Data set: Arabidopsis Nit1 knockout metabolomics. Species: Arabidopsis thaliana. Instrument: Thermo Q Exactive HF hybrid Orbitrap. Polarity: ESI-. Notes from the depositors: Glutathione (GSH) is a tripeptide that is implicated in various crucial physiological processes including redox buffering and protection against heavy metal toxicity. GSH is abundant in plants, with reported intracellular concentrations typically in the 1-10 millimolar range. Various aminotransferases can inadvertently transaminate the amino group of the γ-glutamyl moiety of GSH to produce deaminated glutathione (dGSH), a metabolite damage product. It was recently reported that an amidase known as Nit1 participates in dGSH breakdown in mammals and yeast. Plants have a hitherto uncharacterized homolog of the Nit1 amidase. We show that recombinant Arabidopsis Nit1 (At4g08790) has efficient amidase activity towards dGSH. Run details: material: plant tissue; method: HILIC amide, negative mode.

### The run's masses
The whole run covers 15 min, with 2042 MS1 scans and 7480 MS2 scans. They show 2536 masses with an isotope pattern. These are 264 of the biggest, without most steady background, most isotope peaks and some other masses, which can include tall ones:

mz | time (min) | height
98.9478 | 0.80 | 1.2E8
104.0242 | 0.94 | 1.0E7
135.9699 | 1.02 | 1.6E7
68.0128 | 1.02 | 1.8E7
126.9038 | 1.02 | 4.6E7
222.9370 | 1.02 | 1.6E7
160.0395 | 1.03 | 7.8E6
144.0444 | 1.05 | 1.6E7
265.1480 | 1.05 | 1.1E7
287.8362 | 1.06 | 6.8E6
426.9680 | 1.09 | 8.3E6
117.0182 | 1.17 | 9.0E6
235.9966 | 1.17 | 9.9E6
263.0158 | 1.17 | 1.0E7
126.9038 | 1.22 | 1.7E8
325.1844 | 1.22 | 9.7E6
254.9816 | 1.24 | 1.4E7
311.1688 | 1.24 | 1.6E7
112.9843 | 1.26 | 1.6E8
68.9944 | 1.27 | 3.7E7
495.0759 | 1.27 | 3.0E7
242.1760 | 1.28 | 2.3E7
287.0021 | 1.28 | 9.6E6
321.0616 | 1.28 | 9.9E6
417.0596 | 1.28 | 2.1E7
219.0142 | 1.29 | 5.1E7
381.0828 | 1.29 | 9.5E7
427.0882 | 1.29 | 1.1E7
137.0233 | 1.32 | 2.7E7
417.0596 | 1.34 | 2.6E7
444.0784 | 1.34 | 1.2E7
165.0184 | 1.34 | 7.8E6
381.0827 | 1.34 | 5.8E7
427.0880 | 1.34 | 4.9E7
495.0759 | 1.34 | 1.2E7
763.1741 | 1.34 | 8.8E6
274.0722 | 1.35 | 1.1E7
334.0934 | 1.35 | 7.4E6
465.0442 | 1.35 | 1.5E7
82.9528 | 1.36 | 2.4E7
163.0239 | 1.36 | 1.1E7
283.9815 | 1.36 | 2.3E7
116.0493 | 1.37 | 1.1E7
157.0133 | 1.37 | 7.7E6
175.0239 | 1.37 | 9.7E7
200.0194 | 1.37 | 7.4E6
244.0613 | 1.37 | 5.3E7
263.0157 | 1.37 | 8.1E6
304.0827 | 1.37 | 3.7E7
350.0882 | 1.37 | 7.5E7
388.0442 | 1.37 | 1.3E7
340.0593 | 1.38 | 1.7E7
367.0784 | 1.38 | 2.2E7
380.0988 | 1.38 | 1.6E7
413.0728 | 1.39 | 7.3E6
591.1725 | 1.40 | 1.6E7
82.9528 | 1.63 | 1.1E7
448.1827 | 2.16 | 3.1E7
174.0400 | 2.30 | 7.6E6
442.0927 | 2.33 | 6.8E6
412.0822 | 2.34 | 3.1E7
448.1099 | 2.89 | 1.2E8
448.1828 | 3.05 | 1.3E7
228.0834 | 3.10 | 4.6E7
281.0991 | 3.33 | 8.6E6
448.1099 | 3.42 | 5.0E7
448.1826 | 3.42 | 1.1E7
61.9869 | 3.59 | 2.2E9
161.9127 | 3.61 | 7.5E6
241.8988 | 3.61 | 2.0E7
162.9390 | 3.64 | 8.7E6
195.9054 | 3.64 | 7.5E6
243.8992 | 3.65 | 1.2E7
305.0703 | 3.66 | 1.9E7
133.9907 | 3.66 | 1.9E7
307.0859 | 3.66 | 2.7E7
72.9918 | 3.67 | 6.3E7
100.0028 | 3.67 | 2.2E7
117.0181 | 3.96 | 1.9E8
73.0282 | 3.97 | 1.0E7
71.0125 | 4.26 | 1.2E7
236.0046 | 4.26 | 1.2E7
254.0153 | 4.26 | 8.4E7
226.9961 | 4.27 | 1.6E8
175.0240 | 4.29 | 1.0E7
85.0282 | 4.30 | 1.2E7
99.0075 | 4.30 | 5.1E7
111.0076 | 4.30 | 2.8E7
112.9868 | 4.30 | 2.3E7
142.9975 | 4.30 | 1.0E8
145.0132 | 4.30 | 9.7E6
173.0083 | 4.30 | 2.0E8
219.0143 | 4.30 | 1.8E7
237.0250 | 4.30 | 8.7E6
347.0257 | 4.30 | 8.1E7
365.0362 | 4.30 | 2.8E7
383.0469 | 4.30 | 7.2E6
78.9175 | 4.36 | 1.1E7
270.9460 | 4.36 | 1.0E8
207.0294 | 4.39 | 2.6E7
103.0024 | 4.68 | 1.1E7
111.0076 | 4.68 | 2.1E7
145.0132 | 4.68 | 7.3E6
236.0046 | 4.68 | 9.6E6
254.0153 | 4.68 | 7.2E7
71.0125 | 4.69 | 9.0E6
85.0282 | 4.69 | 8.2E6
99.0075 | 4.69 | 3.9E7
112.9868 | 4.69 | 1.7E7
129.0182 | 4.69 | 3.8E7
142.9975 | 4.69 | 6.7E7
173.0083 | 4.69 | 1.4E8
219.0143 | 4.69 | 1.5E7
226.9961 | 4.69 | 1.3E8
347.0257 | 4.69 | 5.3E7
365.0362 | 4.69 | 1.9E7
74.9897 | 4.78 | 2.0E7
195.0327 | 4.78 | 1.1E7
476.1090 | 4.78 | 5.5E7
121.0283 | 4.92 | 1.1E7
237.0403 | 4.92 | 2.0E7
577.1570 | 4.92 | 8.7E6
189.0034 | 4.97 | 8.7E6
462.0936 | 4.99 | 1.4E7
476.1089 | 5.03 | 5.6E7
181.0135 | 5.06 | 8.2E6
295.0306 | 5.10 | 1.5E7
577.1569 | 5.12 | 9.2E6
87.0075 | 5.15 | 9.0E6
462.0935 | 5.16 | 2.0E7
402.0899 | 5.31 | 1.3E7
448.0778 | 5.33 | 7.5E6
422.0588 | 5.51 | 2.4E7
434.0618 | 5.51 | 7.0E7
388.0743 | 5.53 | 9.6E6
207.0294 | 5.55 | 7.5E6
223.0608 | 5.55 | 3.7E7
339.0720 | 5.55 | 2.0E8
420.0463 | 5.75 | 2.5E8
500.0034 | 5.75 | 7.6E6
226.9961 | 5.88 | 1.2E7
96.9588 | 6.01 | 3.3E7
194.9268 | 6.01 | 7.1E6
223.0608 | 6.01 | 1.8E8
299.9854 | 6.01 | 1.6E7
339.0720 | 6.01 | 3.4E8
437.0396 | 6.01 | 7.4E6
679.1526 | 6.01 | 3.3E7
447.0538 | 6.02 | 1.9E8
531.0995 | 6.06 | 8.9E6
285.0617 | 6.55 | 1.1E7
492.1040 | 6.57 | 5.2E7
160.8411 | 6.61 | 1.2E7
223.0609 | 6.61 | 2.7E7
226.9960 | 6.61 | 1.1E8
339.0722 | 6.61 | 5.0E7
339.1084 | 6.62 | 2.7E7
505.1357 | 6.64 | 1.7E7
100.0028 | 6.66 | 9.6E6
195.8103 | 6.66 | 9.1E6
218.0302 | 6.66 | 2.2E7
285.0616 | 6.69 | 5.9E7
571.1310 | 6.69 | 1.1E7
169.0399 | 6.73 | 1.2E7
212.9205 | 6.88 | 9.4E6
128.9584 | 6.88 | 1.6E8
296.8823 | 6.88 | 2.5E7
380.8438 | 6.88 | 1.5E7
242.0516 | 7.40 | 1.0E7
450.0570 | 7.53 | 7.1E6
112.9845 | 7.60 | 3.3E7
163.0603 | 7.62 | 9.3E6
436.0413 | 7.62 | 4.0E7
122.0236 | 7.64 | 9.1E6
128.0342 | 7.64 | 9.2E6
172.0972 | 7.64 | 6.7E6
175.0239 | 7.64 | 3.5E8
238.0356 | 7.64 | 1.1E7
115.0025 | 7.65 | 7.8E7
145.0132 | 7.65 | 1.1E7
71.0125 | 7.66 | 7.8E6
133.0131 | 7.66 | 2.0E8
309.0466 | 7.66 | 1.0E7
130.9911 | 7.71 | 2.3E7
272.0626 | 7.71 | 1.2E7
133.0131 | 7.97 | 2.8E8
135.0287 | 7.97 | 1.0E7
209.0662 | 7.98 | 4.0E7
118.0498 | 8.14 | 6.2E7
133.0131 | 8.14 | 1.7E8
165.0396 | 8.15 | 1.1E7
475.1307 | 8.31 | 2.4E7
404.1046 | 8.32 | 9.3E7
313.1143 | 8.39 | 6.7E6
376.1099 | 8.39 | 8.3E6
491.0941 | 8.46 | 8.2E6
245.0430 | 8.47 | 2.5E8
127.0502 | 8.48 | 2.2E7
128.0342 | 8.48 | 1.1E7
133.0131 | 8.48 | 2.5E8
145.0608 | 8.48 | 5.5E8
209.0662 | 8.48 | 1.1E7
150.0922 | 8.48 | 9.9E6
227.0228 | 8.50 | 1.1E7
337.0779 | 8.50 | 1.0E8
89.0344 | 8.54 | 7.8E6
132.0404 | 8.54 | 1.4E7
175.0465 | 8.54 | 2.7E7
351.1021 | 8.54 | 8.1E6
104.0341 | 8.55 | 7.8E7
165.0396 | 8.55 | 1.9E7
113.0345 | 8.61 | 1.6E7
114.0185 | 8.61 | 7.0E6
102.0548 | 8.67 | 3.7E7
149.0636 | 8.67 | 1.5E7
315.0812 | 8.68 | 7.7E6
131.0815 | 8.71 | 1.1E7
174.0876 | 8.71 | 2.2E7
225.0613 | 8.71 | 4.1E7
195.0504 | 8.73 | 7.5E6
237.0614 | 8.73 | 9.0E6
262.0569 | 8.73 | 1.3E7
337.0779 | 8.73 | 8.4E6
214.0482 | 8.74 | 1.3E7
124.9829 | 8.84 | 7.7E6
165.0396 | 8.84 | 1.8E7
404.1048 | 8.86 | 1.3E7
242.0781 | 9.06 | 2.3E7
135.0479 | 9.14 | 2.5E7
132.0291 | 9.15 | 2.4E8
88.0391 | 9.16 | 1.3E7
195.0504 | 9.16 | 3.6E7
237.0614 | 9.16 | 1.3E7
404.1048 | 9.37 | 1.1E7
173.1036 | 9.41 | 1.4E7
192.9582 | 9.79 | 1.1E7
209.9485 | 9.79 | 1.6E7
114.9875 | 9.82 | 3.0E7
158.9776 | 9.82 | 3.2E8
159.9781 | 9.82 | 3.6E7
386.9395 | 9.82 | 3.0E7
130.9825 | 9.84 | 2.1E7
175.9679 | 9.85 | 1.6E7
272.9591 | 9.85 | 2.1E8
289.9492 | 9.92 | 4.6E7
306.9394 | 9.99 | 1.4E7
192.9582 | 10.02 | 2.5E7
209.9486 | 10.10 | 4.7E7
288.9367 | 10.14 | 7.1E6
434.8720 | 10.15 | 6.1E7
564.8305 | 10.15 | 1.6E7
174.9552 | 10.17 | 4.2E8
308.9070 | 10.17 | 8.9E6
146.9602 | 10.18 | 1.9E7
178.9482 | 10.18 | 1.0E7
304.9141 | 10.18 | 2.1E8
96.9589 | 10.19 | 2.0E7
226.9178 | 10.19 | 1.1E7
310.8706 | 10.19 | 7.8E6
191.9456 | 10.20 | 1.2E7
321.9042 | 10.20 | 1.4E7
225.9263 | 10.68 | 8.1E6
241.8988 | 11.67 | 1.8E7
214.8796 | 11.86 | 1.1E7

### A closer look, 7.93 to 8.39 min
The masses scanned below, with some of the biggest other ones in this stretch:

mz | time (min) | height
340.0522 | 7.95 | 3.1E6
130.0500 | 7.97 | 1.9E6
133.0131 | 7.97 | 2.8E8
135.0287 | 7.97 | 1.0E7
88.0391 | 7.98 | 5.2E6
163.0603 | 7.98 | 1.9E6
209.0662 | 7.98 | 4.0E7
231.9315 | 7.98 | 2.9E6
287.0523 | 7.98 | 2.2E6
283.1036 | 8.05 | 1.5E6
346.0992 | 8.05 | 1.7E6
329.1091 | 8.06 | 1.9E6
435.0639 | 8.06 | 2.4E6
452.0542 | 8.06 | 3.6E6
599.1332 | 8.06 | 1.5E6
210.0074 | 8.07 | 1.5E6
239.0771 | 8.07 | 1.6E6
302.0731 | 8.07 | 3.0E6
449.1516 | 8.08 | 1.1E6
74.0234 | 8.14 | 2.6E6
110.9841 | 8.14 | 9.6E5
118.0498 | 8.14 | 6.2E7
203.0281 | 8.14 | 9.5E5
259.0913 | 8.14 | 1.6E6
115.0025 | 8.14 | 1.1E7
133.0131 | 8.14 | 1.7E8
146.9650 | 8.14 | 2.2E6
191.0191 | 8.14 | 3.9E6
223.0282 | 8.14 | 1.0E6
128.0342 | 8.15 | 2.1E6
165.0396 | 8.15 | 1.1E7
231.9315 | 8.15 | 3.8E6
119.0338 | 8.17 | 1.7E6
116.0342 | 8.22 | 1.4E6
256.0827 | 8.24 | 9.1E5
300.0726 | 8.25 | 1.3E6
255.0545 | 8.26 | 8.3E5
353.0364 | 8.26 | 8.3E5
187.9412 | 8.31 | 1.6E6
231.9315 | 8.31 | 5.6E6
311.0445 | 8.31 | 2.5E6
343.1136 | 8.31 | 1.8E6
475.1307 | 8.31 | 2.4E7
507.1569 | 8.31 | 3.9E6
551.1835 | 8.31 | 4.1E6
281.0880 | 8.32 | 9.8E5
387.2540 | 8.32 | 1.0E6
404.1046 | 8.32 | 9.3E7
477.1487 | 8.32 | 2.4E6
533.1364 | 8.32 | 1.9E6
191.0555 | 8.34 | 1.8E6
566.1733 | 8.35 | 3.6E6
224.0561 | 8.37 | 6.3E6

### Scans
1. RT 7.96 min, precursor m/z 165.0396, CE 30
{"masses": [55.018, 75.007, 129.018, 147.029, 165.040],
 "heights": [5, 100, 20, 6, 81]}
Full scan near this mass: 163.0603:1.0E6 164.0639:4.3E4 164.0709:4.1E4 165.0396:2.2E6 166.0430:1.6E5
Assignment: The ion is C5H9O6-. Confidence 1.00.
Annotated peaks:
- m/z 55.018 C3H3O- loss of C2H6O5
- m/z 75.007 C2H3O3- loss of C3H6O3
- m/z 129.018 C5H5O4- loss of 2 H2O
- m/z 147.029 C5H7O5- loss of H2O
- m/z 165.040 C5H9O6- precursor

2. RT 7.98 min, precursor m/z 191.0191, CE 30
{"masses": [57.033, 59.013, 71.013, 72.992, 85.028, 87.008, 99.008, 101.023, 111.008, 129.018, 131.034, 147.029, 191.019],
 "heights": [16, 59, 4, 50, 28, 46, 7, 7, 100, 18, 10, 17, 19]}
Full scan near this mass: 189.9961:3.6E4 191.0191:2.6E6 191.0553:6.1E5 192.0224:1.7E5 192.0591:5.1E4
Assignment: The ion is C6H7O7-. Confidence 1.00.
Annotated peaks:
- m/z 57.033 C3H5O- loss of C3H2O6
- m/z 59.013 C2H3O2- loss of C4H4O5
- m/z 71.013 C3H3O2- loss of C3H4O5
- m/z 72.992 C2HO3- loss of C4H6O4
- m/z 85.028 C4H5O2- loss of C2H2O5
- m/z 87.008 C3H3O3- loss of C3H4O4
- m/z 99.008 C4H3O3- loss of C2H4O4
- m/z 101.023 C4H5O3- loss of C2H2O4
- m/z 111.008 C5H3O3- loss of CH4O4
- m/z 129.018 C5H5O4- loss of CH2O3
- m/z 147.029 C5H7O5- loss of CO2
- m/z 191.019 C6H7O7- precursor

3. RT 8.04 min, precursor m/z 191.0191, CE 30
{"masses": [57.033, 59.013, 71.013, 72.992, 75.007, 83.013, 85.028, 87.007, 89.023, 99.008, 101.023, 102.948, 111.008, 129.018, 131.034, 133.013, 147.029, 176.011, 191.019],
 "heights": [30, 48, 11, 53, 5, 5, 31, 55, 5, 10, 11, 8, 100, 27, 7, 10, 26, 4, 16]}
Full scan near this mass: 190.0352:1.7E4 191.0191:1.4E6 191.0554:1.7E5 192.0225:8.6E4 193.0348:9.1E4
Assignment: Ion formula probably C6H7O7-. Confidence 0.63.
Ranked candidates for C6H8O7 [M-H]-:
- O=CC(O)C(O)C(=O)C(O)C(=O)O (in silico) (0.13)
- galactaro-1,5-lactone, O=C1OC(C(=O)O)C(O)C(O)C1O (0.04)
- something else (0.83)
Annotated peaks:
- m/z 57.033 C3H5O- loss of C3H2O6
- m/z 59.013 C2H3O2- loss of C4H4O5
- m/z 71.013 C3H3O2- loss of C3H4O5
- m/z 72.992 C2HO3- loss of C4H6O4
- m/z 75.007 C2H3O3- loss of C4H4O4
- m/z 83.013 C4H3O2- loss of C2H4O5
- m/z 85.028 C4H5O2- loss of C2H2O5
- m/z 87.007 C3H3O3- loss of C3H4O4
- m/z 89.023 C3H5O3- loss of C3H2O4
- m/z 99.008 C4H3O3- loss of C2H4O4
- m/z 101.023 C4H5O3- loss of C2H2O4
- m/z 111.008 C5H3O3- loss of CH4O4
- m/z 129.018 C5H5O4- loss of CH2O3
- m/z 133.013 C4H5O5- loss of C2H2O2
- m/z 147.029 C5H7O5- loss of CO2
- m/z 191.019 C6H7O7- precursor

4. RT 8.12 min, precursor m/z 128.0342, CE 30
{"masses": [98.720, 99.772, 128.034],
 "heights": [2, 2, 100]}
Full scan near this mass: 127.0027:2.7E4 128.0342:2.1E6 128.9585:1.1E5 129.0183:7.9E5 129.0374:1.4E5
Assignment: The ion is C5H6NO3-. A better scan would help confirm this.

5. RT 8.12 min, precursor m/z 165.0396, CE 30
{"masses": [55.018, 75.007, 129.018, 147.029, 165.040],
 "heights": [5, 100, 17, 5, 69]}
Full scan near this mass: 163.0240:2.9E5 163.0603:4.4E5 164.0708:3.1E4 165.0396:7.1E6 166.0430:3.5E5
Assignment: [M-H]- of C5H10O6, probably Xylonic acid, O=C(O)C(O)C(O)C(O)CO. Confidence 0.77. Class: Organooxygen compounds.
Ranked candidates for C5H10O6 [M-H]-:
- Xylonic acid, O=C(O)C(O)C(O)C(O)CO (0.77)
- something else (0.23)
Annotated peaks:
- m/z 55.018 C3H3O- loss of C2H6O5
- m/z 75.007 C2H3O3- loss of C3H6O3
- m/z 129.018 C5H5O4- loss of 2 H2O
- m/z 147.029 C5H7O5- loss of H2O
- m/z 165.040 C5H9O6- precursor

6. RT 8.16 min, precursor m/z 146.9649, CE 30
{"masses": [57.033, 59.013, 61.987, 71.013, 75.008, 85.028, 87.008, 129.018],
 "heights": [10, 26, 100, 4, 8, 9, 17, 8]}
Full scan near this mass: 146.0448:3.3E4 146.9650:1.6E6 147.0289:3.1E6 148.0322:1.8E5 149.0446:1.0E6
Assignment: Unassigned. The spectrum may be mixed.

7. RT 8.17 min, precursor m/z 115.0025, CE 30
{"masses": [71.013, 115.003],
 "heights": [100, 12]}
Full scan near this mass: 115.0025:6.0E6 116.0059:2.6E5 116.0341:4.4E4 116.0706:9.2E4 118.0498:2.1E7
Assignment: C4H3O4-; most likely C4H4O4 as [M-H]-. No structure assigned. A better scan would help confirm this. Confidence 0.85.
Ranked candidates for C4H4O4 [M-H]-:
- Fumaric acid, O=C(O)C=CC(=O)O (0.33)
- 3-hydroxy-4-oxobut-2-enoic acid, O=CC(O)=CC(=O)O (0.03)
- something else (0.64)
Annotated peaks:
- m/z 71.013 C3H3O2- loss of CO2
- m/z 115.003 C4H3O4- precursor

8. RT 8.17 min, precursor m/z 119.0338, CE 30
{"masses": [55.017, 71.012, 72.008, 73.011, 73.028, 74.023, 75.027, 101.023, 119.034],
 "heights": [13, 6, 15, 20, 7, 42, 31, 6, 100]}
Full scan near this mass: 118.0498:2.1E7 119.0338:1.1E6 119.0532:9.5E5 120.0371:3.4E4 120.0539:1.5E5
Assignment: Ion formula probably C4H7O4-.

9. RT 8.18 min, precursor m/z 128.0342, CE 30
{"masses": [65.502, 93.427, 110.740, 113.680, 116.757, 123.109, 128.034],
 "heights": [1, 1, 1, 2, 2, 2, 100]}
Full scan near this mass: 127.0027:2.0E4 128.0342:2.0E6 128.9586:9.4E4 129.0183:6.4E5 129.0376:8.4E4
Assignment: The ion is C5H6NO3-. A better scan would help confirm this.

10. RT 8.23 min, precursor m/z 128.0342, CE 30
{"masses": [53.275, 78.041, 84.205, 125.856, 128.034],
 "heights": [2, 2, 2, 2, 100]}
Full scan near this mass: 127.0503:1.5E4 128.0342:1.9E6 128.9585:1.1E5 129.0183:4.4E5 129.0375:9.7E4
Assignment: The ion is C5H6NO3-. A better scan would help confirm this.

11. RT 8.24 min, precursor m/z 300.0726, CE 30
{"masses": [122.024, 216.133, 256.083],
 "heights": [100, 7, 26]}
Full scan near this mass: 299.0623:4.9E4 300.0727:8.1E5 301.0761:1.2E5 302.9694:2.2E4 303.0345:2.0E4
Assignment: Ion formula probably C12H14NO8-. Confidence 0.72.
Annotated peaks:
- m/z 122.024 C6H4NO2- loss of C6H10O6

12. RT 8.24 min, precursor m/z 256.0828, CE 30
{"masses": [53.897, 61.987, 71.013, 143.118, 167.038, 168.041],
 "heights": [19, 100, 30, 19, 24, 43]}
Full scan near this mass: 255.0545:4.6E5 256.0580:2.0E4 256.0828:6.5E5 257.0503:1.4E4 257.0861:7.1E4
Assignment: Ion formula probably C11H14NO6-. A better scan would help confirm this. Confidence 0.88.
Annotated peaks:
- m/z 71.013 C3H3O2- loss of C8H11NO4

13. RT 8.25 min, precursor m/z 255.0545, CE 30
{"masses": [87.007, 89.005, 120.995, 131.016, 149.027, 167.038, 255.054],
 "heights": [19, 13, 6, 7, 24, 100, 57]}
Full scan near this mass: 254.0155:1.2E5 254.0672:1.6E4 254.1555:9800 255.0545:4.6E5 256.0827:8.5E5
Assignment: C8H15O7S-; most likely C8H16O7S as [M-H]-. No structure assigned. Confidence 0.75.
Ranked candidates for C8H16O7S [M-H]-:
- O=C(O)C(O)CSCC(O)C(O)C(O)CO (in silico) (0.20)
- something else (0.80)
Annotated peaks:
- m/z 87.007 C3H3O3- loss of C5H12O4S
- m/z 89.005 C3H5OS- loss of C5H10O6
- m/z 120.995 C3H5O3S- loss of C5H10O4
- m/z 131.016 C5H7O2S- loss of C3H8O5
- m/z 149.027 C5H9O3S- loss of C3H6O4
- m/z 167.038 C5H11O4S- loss of C3H4O3
- m/z 255.054 C8H15O7S- precursor

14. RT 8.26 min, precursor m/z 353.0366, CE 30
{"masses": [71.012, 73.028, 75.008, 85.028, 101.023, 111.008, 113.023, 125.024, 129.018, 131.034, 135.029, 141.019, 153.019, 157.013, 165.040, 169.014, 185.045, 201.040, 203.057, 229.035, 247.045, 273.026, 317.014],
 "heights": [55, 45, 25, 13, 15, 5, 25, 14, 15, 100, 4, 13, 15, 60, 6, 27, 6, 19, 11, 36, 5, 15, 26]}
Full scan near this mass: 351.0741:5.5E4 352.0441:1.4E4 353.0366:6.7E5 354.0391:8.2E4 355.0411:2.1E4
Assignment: C11H13O13-; most likely C11H14O13 as [M-H]-. No structure assigned. Confidence 0.86.
Annotated peaks:
- m/z 71.012 C3H3O2-
- m/z 73.028 C3H5O2-
- m/z 75.008 C2H3O3-
- m/z 85.028 C4H5O2-
- m/z 101.023 C4H5O3-
- m/z 111.008 C5H3O3-
- m/z 113.023 C5H5O3-
- m/z 125.024 C6H5O3-
- m/z 129.018 C5H5O4-
- m/z 131.034 C5H7O4-
- m/z 135.029 C4H7O5-
- m/z 141.019 C6H5O4-
- m/z 153.019 C7H5O4-
- m/z 157.013 C6H5O5- loss of C5H8O8
- m/z 165.040 C5H9O6- loss of C6H4O7
- m/z 169.014 C7H5O5- loss of C4H8O8
- m/z 185.045 C8H9O5- loss of C3H4O8
- m/z 201.040 C8H9O6- loss of C3H4O7
- m/z 229.035 C9H9O7- loss of C2H4O6
- m/z 247.045 C9H11O8- loss of C2H2O5
- m/z 317.014 C11H9O11- loss of 2 H2O

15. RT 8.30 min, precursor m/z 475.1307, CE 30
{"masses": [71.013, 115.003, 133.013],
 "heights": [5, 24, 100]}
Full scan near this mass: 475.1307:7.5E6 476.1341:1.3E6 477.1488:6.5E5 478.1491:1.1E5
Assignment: Ion formula probably C16H27O16-. Confidence 0.51.
Annotated peaks:
- m/z 71.013 C3H3O2-
- m/z 115.003 C4H3O4-
- m/z 133.013 C4H5O5-

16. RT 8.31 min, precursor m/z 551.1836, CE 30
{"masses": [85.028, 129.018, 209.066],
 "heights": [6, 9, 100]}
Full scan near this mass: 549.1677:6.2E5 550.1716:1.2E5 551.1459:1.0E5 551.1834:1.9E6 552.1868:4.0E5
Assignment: Ranked ion formulas (unconfirmed): C20H31N4O14-, score 0.10.

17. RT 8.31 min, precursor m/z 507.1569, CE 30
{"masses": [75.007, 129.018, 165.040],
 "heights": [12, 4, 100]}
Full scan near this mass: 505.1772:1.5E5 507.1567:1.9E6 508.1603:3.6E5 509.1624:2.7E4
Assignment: Low-mass fragments fit 75.007 C2H3O3-. Ranked ion formulas (unconfirmed): C18H27N4O13-, score 0.29.

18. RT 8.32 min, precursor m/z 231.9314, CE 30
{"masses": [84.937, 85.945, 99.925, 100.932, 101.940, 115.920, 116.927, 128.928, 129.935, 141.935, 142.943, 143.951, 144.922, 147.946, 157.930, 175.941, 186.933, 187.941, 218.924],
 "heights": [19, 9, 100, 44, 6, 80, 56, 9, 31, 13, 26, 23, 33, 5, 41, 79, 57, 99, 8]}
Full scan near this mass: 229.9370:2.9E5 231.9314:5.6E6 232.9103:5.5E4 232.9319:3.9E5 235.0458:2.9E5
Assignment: Reads as inorganic or metal-containing ion. Confidence 0.80.

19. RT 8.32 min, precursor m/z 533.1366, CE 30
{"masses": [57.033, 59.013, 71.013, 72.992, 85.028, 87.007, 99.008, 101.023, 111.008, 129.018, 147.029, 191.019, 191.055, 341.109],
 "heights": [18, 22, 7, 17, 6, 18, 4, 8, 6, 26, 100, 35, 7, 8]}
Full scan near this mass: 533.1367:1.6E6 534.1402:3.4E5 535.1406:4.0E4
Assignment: C18H29O18-; most likely C18H30O18 as [M-H]-. No structure assigned. Confidence 0.86.
Annotated peaks:
- m/z 57.033 C3H5O-
- m/z 59.013 C2H3O2-
- m/z 71.013 C3H3O2-
- m/z 72.992 C2HO3-
- m/z 85.028 C4H5O2-
- m/z 87.007 C3H3O3-
- m/z 99.008 C4H3O3-
- m/z 101.023 C4H5O3-
- m/z 111.008 C5H3O3-
- m/z 129.018 C5H5O4-
- m/z 147.029 C5H7O5-
- m/z 191.019 C6H7O7-
- m/z 191.055 C7H11O6-

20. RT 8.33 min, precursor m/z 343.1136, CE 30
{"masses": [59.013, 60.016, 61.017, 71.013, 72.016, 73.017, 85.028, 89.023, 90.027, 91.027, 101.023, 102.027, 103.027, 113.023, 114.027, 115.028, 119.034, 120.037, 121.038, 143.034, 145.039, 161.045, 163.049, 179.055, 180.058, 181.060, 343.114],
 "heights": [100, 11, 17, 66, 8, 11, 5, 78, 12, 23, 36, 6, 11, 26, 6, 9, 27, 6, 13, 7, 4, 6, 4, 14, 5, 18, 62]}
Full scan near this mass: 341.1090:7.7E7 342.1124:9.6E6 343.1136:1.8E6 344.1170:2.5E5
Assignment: Mass differences fit C6H10O5 to 181.060. Ranked ion formulas (unconfirmed): C14H19N2O8-, score 0.59. Top candidate: [M-H]- of C14H20N2O8. If C14H19N2O8-: fragment formulas: 181.060 C8H9N2O3-, 179.055 C6H11O6-, 163.049 C8H7N2O2-, 161.045 C6H9O5-, 145.039 C8H5N2O-, 143.034 C6H7O4-, 121.038 C6H5N2O-, 119.034 C4H7O4-, 113.023 C5H5O3-, 101.023 C4H5O3-, 89.023 C3H5O3-, 85.028 C4H5O2-, 71.013 C3H3O2-, 59.013 C2H3O2-.

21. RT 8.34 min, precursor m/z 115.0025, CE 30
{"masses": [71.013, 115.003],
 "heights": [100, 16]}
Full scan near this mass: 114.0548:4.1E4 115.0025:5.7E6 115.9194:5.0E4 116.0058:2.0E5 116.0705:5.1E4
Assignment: C4H3O4-; most likely C4H4O4 as [M-H]-. No structure assigned. A better scan would help confirm this. Confidence 0.84.
Annotated peaks:
- m/z 71.013 C3H3O2- loss of CO2
- m/z 115.003 C4H3O4- precursor

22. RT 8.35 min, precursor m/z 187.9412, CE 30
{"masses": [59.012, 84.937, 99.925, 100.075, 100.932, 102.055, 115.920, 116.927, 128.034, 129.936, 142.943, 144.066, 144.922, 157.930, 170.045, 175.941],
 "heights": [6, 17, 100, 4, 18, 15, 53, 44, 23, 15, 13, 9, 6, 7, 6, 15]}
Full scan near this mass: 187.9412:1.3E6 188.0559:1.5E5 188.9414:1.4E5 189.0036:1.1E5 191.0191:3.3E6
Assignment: Reads as inorganic or metal-containing ion. Confidence 0.80.

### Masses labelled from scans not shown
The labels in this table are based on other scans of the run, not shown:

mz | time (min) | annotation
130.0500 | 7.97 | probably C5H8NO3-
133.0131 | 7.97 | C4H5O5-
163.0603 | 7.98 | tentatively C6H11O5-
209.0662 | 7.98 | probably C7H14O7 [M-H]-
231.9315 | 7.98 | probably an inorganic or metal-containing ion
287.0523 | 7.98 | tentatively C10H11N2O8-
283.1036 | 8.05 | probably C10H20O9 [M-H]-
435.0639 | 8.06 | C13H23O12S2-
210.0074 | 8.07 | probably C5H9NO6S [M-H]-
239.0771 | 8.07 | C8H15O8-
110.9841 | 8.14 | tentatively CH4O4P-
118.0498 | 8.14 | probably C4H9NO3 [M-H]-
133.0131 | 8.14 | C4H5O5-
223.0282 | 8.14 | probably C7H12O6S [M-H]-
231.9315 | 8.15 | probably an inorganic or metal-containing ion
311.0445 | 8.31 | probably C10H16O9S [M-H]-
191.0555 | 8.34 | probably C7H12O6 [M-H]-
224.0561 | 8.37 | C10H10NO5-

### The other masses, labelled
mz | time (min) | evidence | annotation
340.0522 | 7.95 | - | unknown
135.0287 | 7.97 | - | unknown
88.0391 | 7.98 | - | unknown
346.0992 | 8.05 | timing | probably [M+NO3]- of the molecule that gives 283.1036 (C10H20O9)
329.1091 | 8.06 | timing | probably [M+HCOO]- of the molecule that gives 283.1036 (C10H20O9)
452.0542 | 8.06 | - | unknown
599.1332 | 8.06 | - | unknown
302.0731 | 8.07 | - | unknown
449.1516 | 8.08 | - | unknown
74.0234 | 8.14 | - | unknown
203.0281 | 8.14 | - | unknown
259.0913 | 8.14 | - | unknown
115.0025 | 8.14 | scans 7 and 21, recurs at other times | probably C4H4O4 [M-H]- (perhaps background, or a peak's tail)
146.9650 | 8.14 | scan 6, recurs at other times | unknown (perhaps background, or a peak's tail)
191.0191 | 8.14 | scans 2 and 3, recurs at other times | C6H7O7- (perhaps background, or a peak's tail)
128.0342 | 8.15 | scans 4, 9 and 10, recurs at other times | probably C5H6NO3- (perhaps background, or a peak's tail)
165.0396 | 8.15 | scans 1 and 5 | likely Xylonic acid, C5H10O6 [M-H]-
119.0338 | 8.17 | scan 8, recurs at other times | tentatively C4H7O4- (perhaps background, or a peak's tail)
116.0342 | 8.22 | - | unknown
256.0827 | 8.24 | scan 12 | tentatively C11H14NO6-
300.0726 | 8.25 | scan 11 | tentatively C12H14NO8-
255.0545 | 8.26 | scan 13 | probably C8H16O7S [M-H]-
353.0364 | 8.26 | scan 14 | probably C11H14O13 [M-H]-
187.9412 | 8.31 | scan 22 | probably an inorganic or metal-containing ion
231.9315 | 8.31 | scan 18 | probably an inorganic or metal-containing ion
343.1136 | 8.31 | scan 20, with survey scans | probably an isotope peak of 341.1089
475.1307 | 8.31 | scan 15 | tentatively C16H27O16-
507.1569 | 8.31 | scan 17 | unknown
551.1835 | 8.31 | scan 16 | unknown
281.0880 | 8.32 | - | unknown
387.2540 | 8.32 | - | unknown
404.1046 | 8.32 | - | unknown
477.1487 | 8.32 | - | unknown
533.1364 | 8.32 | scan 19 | probably C18H30O18 [M-H]-
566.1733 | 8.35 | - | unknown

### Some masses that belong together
- At 8.05 min, 3 masses probably come from one molecule, C10H20O9: 283.1036 [M-H]-, 329.1091 [M+HCOO]- and 346.0992 [M+NO3]-.